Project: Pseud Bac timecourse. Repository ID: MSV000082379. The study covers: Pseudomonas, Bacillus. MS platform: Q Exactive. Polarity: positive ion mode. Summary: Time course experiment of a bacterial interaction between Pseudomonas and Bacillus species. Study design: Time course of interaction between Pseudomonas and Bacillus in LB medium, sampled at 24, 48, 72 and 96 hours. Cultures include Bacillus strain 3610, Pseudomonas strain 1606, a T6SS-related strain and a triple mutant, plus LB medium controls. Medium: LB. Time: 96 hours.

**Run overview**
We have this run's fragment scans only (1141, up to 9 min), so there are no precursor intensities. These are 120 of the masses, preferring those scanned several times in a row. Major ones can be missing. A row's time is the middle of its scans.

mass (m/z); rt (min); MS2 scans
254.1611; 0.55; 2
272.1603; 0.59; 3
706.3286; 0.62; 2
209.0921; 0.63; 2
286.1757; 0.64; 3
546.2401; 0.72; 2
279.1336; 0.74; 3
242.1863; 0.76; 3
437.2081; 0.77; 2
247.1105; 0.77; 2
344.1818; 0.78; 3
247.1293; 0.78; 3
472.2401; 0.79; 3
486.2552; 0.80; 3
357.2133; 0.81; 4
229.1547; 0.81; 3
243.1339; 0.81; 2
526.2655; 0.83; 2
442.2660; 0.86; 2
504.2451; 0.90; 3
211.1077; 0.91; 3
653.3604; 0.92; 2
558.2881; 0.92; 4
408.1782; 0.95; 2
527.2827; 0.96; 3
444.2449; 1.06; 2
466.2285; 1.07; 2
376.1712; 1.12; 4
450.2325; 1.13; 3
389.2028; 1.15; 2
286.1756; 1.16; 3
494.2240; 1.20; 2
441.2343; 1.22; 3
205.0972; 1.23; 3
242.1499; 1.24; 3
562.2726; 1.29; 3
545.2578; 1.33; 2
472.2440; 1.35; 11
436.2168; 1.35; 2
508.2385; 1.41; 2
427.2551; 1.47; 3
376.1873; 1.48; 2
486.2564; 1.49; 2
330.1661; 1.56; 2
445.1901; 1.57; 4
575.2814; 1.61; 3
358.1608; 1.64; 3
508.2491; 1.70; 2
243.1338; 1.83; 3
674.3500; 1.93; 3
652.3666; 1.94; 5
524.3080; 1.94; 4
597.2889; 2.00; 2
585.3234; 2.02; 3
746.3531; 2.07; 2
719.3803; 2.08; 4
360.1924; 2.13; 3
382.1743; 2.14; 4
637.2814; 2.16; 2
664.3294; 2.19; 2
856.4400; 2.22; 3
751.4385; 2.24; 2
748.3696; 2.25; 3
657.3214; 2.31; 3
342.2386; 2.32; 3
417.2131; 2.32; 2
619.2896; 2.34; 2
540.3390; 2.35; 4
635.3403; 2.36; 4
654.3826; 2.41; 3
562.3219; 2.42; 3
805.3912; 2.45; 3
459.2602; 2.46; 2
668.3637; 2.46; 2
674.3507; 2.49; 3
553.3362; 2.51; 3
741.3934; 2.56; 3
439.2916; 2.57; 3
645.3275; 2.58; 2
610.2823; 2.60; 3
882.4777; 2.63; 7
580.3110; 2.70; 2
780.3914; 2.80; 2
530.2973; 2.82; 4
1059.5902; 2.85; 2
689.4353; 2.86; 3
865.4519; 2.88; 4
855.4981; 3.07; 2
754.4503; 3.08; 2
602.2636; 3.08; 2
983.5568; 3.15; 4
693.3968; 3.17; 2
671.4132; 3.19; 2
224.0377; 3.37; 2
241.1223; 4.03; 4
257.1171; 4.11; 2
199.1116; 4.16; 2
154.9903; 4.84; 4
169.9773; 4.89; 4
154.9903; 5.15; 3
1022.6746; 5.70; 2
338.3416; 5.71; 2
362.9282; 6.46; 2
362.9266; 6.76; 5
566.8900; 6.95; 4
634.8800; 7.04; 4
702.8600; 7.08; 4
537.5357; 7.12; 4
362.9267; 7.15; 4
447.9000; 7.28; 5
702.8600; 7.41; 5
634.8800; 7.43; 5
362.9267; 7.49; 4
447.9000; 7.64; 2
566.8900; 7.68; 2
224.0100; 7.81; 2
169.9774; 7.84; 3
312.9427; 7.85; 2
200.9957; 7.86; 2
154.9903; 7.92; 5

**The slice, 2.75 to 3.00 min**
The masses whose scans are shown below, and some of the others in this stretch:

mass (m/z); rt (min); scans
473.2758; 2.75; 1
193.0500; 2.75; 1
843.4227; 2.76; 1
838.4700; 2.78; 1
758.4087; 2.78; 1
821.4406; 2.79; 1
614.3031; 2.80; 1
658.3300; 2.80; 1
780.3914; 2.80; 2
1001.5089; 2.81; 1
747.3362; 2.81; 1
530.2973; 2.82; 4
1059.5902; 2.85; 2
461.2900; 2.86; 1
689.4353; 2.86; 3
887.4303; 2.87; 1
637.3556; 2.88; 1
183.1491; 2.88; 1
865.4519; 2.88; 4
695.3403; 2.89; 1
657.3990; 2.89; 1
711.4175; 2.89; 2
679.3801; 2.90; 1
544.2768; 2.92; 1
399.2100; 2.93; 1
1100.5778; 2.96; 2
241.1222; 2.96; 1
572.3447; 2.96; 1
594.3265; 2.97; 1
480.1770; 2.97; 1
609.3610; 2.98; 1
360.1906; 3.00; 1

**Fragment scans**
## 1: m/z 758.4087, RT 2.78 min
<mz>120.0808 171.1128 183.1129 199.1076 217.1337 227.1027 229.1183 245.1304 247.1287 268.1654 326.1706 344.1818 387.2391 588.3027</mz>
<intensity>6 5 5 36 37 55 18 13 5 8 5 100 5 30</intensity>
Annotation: Likely formula C37H55N7O10 ([M+H]+, ion C37H56N7O10+). Confidence 0.85. Class: Carboxylic acids and derivatives.
Peak assignments:
  120.0808 C8H10N+
  171.1128 C8H15N2O2+
  183.1129 C9H15N2O2+
  199.1076 C9H15N2O3+
  217.1337 C13H17N2O+
  227.1027 C10H15N2O4+
  229.1183 C10H17N2O4+
  247.1287 C10H19N2O5+
  268.1654 C13H22N3O3+
  326.1706 C15H24N3O5+
  588.3027 C29H42N5O8+
Structure candidates for C37H55N7O10 [M+H]+, most likely first:
  CC(NC(=O)C(N)C(C)C)C(=O)N1CCCC1C(=O)NC(Cc1ccccc1)C(=O)N1CCCC1C(=O)NC(CCC(=O)O)C(=O)NC(C(=O)O)C(C)C (in silico): 0.22
  other: 0.78

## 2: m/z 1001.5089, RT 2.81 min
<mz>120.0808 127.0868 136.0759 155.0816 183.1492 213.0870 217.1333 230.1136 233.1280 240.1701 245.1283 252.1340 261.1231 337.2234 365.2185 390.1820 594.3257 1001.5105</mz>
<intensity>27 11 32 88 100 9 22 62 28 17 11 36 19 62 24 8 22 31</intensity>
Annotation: Tentatively CCC(C)C(NC(=O)C1CCCN1C(=O)CNC(=O)C1CCCN1C(=O)C(Cc1ccccc1)NC(=O)C1CCCN1C(=O)C(N)Cc1ccc(O)cc1)C(=O)N1CCCC1C(=O)NC(CC(N)=O)C(=O)O or a related isomer (C50H68N10O12, [M+H]+). Confidence 0.52.
Peak assignments:
  120.0808 C8H10N+
  127.0868 C6H11N2O+
  136.0759 C8H10NO+
  155.0816 C7H11N2O2+
  183.1492 C10H19N2O+
  213.0870 C9H13N2O4+
  217.1333 C13H17N2O+
  230.1136 C9H16N3O4+
  233.1280 C13H17N2O2+
  240.1701 C12H22N3O2+
  245.1283 C14H17N2O2+
  252.1340 C12H18N3O3+
  261.1231 C14H17N2O3+
  1001.5105 precursor
Structure candidates for C50H68N10O12 [M+H]+, most likely first:
  CCC(C)C(NC(=O)C1CCCN1C(=O)CNC(=O)C1CCCN1C(=O)C(Cc1ccccc1)NC(=O)C1CCCN1C(=O)C(N)Cc1ccc(O)cc1)C(=O)N1CCCC1C(=O)NC(CC(N)=O)C(=O)O: 0.39
  other: 0.61

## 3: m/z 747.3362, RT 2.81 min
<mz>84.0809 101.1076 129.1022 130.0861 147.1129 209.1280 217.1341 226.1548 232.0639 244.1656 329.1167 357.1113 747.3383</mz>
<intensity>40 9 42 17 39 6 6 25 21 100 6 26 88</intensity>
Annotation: Small ions: 147.1129 C6H15N2O2+, 130.0861 C6H12NO2+, 129.1022 C6H13N2O+, 101.1076 C5H13N2+, 84.0809 C5H10N+. Often a marker: 84.0809 (lysine or pipecolate immonium); isomers are possible. No formula scored well. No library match.

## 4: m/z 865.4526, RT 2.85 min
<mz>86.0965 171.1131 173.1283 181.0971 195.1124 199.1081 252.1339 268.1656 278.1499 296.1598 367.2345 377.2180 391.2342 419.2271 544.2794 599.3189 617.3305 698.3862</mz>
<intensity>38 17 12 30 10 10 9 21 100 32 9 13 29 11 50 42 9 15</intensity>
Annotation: Small ions: 173.1283 C8H17N2O2+, 171.1131 C8H15N2O2+, 86.0965 C5H12N+. Often a marker: 86.0965 (leucine or isoleucine immonium); isomers are possible. No formula scored well. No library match.

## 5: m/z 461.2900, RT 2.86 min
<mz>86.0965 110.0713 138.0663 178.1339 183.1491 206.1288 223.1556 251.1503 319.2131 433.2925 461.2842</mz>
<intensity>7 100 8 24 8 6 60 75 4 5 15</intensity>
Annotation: Small ions: 138.0663 C6H8N3O+, 110.0713 C5H8N3+, 86.0965 C5H12N+. Often a marker: 110.0713 (histidine immonium); isomers are possible. No formula scored well. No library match.

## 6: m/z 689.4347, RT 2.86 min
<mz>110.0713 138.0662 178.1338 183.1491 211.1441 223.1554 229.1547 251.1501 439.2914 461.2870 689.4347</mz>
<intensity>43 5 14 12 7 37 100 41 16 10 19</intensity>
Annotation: Tentatively CC(C)CC(NC(=O)C1CCCN1C(=O)C(CC(C)C)NC(=O)C1CCCN1C(=O)C(CC(C)C)NC(=O)C(N)Cc1cnc[nH]1)C(=O)O or a related isomer (C34H56N8O7, [M+H]+). Confidence 0.51.
Peak assignments:
  110.0713 C5H8N3+
  138.0662 C6H8N3O+
  178.1338 C10H16N3+
  183.1491 C10H19N2O+
  211.1441 C11H19N2O2+
  223.1554 C11H19N4O+
  229.1547 C11H21N2O3+
  251.1501 C12H19N4O2+
  461.2870 C23H37N6O4+
  689.4347 precursor
Structure candidates for C34H56N8O7 [M+H]+, most likely first:
  CC(C)CC(NC(=O)C1CCCN1C(=O)C(CC(C)C)NC(=O)C1CCCN1C(=O)C(CC(C)C)NC(=O)C(N)Cc1cnc[nH]1)C(=O)O: 0.31
  CC(C)CC(N)C(=O)NC(Cc1cnc[nH]1)C(=O)NC(CC(C)C)C(=O)N1CCCC1C(=O)NC(CC(C)C)C(=O)N1CCCC1C(=O)O: 0.04
  other: 0.65

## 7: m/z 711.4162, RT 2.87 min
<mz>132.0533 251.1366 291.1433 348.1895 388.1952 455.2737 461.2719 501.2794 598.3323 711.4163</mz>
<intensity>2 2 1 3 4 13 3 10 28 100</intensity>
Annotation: Elutes with scan 6, and the two masses fit one molecule, C34H56N8O7, as [M+H]+ there and [M+Na]+ here. That would make the ion C34H56N8NaO7+.
Peak assignments:
  132.0533 C5H7N3Na+
  711.4163 precursor
Structure candidates for C34H56N8O7 [M+Na]+, most likely first:
  CC(C)CC(NC(=O)C1CCCN1C(=O)C(CC(C)C)NC(=O)C1CCCN1C(=O)C(CC(C)C)NC(=O)C(N)Cc1cnc[nH]1)C(=O)O: 0.27
  other: 0.73

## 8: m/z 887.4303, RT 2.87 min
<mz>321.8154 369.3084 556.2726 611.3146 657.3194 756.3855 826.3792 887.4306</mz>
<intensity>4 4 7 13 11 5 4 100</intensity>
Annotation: Best ion formula, uncertain: C42H63N8O11S+. This ion alone may not settle the call. Confidence 0.61.
Peak assignments:
  369.3084 C17H37N8O+
  756.3855 C35H58N5O11S+
  826.3792 C40H56N7O10S+ (C2H7NO lost)
  887.4306 precursor

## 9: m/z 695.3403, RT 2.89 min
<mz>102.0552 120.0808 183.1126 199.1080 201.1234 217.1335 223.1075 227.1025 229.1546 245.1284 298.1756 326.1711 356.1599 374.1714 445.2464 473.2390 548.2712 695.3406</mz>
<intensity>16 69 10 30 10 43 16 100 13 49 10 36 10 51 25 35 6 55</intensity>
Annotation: Likely formula C35H46N6O9 ([M+H]+, ion C35H47N6O9+). Confidence 0.88. Class: Polypeptides. This scan alone may not settle the call.
Peak assignments:
  102.0552 C4H8NO2+
  120.0808 C8H10N+
  183.1126 C9H15N2O2+
  199.1080 C9H15N2O3+
  201.1234 C9H17N2O3+
  217.1335 C13H17N2O+
  223.1075 C11H15N2O3+
  227.1025 C10H15N2O4+
  229.1546 C11H21N2O3+
  245.1284 C14H17N2O2+
  298.1756 C14H24N3O4+
  326.1711 C15H24N3O5+
  356.1599 C19H22N3O4+
  374.1714 C19H24N3O5+
  473.2390 C24H33N4O6+
  548.2712 C26H38N5O8+
  695.3406 precursor
Structure candidates for C35H46N6O9 [M+H]+, most likely first:
  CC(C)C(NC(=O)C(CCC(=O)O)NC(=O)C1CCCN1C(=O)C(N)Cc1ccccc1)C(=O)NC(Cc1ccccc1)C(=O)NCC(=O)O (in silico): 0.17
  other: 0.83

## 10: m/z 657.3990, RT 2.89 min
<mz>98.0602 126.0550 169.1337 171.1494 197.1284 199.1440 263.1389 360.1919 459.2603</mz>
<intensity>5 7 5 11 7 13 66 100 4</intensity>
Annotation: [M+H]+ of C34H52N6O7; probably CC(C)C(N)C(=O)NC(C(=O)NC(C(=O)N1CCCC1C(=O)N1CCCC1C(=O)NC(Cc1ccccc1)C(=O)O)C(C)C)C(C)C or a near isomer. Confidence 0.72. Class: Polypeptides.
Peak assignments:
  98.0602 C5H8NO+
  126.0550 C6H8NO2+
  169.1337 C9H17N2O+
  171.1494 C9H19N2O+
  197.1284 C10H17N2O2+
  199.1440 C10H19N2O2+
  263.1389 C14H19N2O3+
  360.1919 C19H26N3O4+
  459.2603 C24H35N4O5+

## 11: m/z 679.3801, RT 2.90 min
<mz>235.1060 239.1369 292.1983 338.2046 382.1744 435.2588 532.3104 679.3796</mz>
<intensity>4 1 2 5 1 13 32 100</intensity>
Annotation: Appears at about the same time as scan 10, and the two masses fit one molecule, C34H52N6O7, as [M+H]+ there and [M+Na]+ here. [M+Na]+ of C34H52N6O7; probably CC(C)C(N)C(=O)NC(C(=O)NC(C(=O)N1CCCC1C(=O)N1CCCC1C(=O)NC(Cc1ccccc1)C(=O)O)C(C)C)C(C)C or a near isomer. Confidence 0.76. Class: Polypeptides.
Peak assignments:
  235.1060 C10H16N2NaO3+
  239.1369 C10H20N2NaO3+
  292.1983 C11H26N5O4+
  382.1744 C19H25N3NaO4+
  532.3104 C25H43N5NaO6+
  679.3796 precursor

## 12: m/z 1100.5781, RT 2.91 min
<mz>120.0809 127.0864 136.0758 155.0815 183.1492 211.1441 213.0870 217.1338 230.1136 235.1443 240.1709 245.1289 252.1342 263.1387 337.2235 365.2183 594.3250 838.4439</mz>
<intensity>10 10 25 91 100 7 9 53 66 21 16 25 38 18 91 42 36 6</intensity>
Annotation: Tentatively CCC(C)C(NC(=O)C1CCCN1C(=O)CNC(=O)C1CCCN1C(=O)C(Cc1ccccc1)NC(=O)C1CCCN1C(=O)C(Cc1ccc(O)cc1)NC(=O)C(N)C(C)C)C(=O)N1CCCC1C(=O)NC(CC(N)=O)C(=O)O or a related isomer (C55H77N11O13, [M+H]+). Confidence 0.51. Class: Carboxylic acids and derivatives.
Peak assignments:
  120.0809 C8H10N+
  127.0864 C6H11N2O+
  136.0758 C8H10NO+
  155.0815 C7H11N2O2+
  183.1492 C10H19N2O+
  211.1441 C11H19N2O2+
  213.0870 C9H13N2O4+
  217.1338 C13H17N2O+
  230.1136 C9H16N3O4+
  235.1443 C13H19N2O2+
  240.1709 C12H22N3O2+
  245.1289 C14H17N2O2+
  252.1342 C12H18N3O3+
  263.1387 C14H19N2O3+
Structure candidates for C55H77N11O13 [M+H]+, most likely first:
  CCC(C)C(NC(=O)C1CCCN1C(=O)CNC(=O)C1CCCN1C(=O)C(Cc1ccccc1)NC(=O)C1CCCN1C(=O)C(Cc1ccc(O)cc1)NC(=O)C(N)C(C)C)C(=O)N1CCCC1C(=O)NC(CC(N)=O)C(=O)O: 0.20
  other: 0.80

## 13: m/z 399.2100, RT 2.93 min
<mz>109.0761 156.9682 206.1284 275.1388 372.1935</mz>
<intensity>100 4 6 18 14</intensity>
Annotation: Small ions: 109.0761 C6H9N2+. Candidate ion formulas, none certain: C17H32N2NaO7+, score 0.33. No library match.

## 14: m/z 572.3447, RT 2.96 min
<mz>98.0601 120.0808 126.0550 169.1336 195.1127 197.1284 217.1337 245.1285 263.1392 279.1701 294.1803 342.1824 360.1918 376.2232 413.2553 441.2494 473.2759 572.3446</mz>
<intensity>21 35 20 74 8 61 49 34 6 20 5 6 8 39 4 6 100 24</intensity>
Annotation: Tentatively CC(C)CC(NC(=O)C(Cc1ccccc1)NC(=O)C1CCCN1C(=O)C1CCCN1C(=O)C(N)C(C)C)C(=O)O or a related isomer (C30H45N5O6, [M+H]+). Confidence 0.57. Class: Polypeptides.
Peak assignments:
  98.0601 C5H8NO+
  120.0808 C8H10N+
  126.0550 C6H8NO2+
  169.1336 C9H17N2O+
  195.1127 C10H15N2O2+
  197.1284 C10H17N2O2+
  217.1337 C13H17N2O+
  245.1285 C14H17N2O2+
  263.1392 C14H19N2O3+
  279.1701 C15H23N2O3+
  294.1803 C15H24N3O3+
  360.1918 C19H26N3O4+
  376.2232 C20H30N3O4+
  413.2553 C23H33N4O3+
  441.2494 C24H33N4O4+
  473.2759 C25H37N4O5+ (C5H9NO lost)
  572.3446 precursor

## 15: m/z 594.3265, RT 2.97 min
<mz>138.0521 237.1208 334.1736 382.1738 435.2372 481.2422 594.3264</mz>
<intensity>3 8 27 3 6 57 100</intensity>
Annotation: Comes out with scan 14, and the two masses fit one molecule, C30H45N5O6, as [M+H]+ there and [M+Na]+ here. Tentatively CC(C)CC(NC(=O)C(Cc1ccccc1)NC(=O)C1CCCN1C(=O)C1CCCN1C(=O)C(N)C(C)C)C(=O)O or a related isomer (C30H45N5O6, [M+Na]+). Confidence 0.52.
Peak assignments:
  138.0521 C5H9NNaO2+
  237.1208 C10H18N2NaO3+
  334.1736 C15H25N3NaO4+
  382.1738 C19H25N3NaO4+
  435.2372 C23H32N4NaO3+
  481.2422 C24H34N4NaO5+
  594.3264 precursor
Structure candidates for C30H45N5O6 [M+Na]+, most likely first:
  CC(C)CC(NC(=O)C(Cc1ccccc1)NC(=O)C1CCCN1C(=O)C1CCCN1C(=O)C(N)C(C)C)C(=O)O: 0.37
  CCC(C)C(NC(=O)C(Cc1ccccc1)NC(=O)C1CCCN1C(=O)C1CCCN1C(=O)C(N)C(C)C)C(=O)O (in silico): 0.07
  other: 0.56

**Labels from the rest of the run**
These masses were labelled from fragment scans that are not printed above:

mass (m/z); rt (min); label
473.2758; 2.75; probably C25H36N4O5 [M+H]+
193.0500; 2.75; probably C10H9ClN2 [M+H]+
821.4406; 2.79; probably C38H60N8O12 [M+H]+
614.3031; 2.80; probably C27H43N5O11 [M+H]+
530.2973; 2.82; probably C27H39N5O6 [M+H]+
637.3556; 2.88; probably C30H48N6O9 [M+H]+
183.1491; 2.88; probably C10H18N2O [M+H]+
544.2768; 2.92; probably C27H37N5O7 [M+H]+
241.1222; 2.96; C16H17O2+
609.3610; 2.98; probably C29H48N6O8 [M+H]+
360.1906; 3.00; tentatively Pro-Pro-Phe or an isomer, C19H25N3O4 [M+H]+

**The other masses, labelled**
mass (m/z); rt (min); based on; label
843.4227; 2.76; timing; probably [M+Na]+ of the molecule that gives 821.4406 (C38H60N8O12)
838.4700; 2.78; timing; probably [M+NH4]+ of the molecule that gives 821.4406 (C38H60N8O12)
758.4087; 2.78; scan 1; probably C37H55N7O10 [M+H]+
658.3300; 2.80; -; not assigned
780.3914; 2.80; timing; probably [M+Na]+ of the molecule that gives 758.4087 (C37H55N7O10)
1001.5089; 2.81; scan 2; tentatively CCC(C)C(NC(=O)C1CCCN1C(=O)CNC(=O)C1CCCN1C(=O)C(Cc1ccccc1)NC(=O)C1CCCN1C(=O)C(N)Cc1ccc(O)cc1)C(=O)N1CCCC1C(=O)NC(CC(N)=O)C(=O)O or an isomer, C50H68N10O12 [M+H]+
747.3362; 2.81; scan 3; not assigned
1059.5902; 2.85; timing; probably [2M+H]+ of the molecule that gives 530.2973 (C27H39N5O6)
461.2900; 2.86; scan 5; not assigned
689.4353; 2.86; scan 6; tentatively CC(C)CC(NC(=O)C1CCCN1C(=O)C(CC(C)C)NC(=O)C1CCCN1C(=O)C(CC(C)C)NC(=O)C(N)Cc1cnc[nH]1)C(=O)O or an isomer, C34H56N8O7 [M+H]+
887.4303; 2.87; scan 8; tentatively C42H63N8O11S+
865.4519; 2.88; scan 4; not assigned
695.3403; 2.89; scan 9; probably C35H46N6O9 [M+H]+
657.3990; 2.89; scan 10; likely CC(C)C(N)C(=O)NC(C(=O)NC(C(=O)N1CCCC1C(=O)N1CCCC1C(=O)NC(Cc1ccccc1)C(=O)O)C(C)C)C(C)C or an isomer, C34H52N6O7 [M+H]+
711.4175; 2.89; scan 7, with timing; probably [M+Na]+ of the molecule that gives 689.4353 (C34H56N8O7)
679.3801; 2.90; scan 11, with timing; probably [M+Na]+ of the molecule that gives 657.3990 (C34H52N6O7)
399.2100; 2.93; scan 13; not assigned
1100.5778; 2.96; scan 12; tentatively CCC(C)C(NC(=O)C1CCCN1C(=O)CNC(=O)C1CCCN1C(=O)C(Cc1ccccc1)NC(=O)C1CCCN1C(=O)C(Cc1ccc(O)cc1)NC(=O)C(N)C(C)C)C(=O)N1CCCC1C(=O)NC(CC(N)=O)C(=O)O or an isomer, C55H77N11O13 [M+H]+
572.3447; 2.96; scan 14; tentatively CC(C)CC(NC(=O)C(Cc1ccccc1)NC(=O)C1CCCN1C(=O)C1CCCN1C(=O)C(N)C(C)C)C(=O)O or an isomer, C30H45N5O6 [M+H]+
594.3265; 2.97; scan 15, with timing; probably [M+Na]+ of the molecule that gives 572.3447 (C30H45N5O6)
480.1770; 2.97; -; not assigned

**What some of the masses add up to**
- At 2.78 min, 2 masses probably come from one molecule, C37H55N7O10: 758.4087 [M+H]+ and 780.3914 [M+Na]+.
- At 2.79 min, 3 masses probably come from one molecule, C38H60N8O12: 821.4406 [M+H]+, 843.4227 [M+Na]+ and 838.4700 [M+NH4]+.
- At 2.82 min, 2 masses probably come from one molecule, C27H39N5O6: 530.2973 [M+H]+ and 1059.5902 [2M+H]+.
- At 2.86 min, 2 masses probably come from one molecule, tentatively CC(C)CC(NC(=O)C1CCCN1C(=O)C(CC(C)C)NC(=O)C1CCCN1C(=O)C(CC(C)C)NC(=O)C(N)Cc1cnc[nH]1)C(=O)O or an isomer (C34H56N8O7): 689.4353 [M+H]+ and 711.4175 [M+Na]+.
- At 2.89 min, 2 masses probably come from one molecule, likely CC(C)C(N)C(=O)NC(C(=O)NC(C(=O)N1CCCC1C(=O)N1CCCC1C(=O)NC(Cc1ccccc1)C(=O)O)C(C)C)C(C)C or an isomer (C34H52N6O7): 657.3990 [M+H]+ and 679.3801 [M+Na]+.
- At 2.96 min, 2 masses probably come from one molecule, tentatively CC(C)CC(NC(=O)C(Cc1ccccc1)NC(=O)C1CCCN1C(=O)C1CCCN1C(=O)C(N)C(C)C)C(=O)O or an isomer (C30H45N5O6): 572.3447 [M+H]+ and 594.3265 [M+Na]+.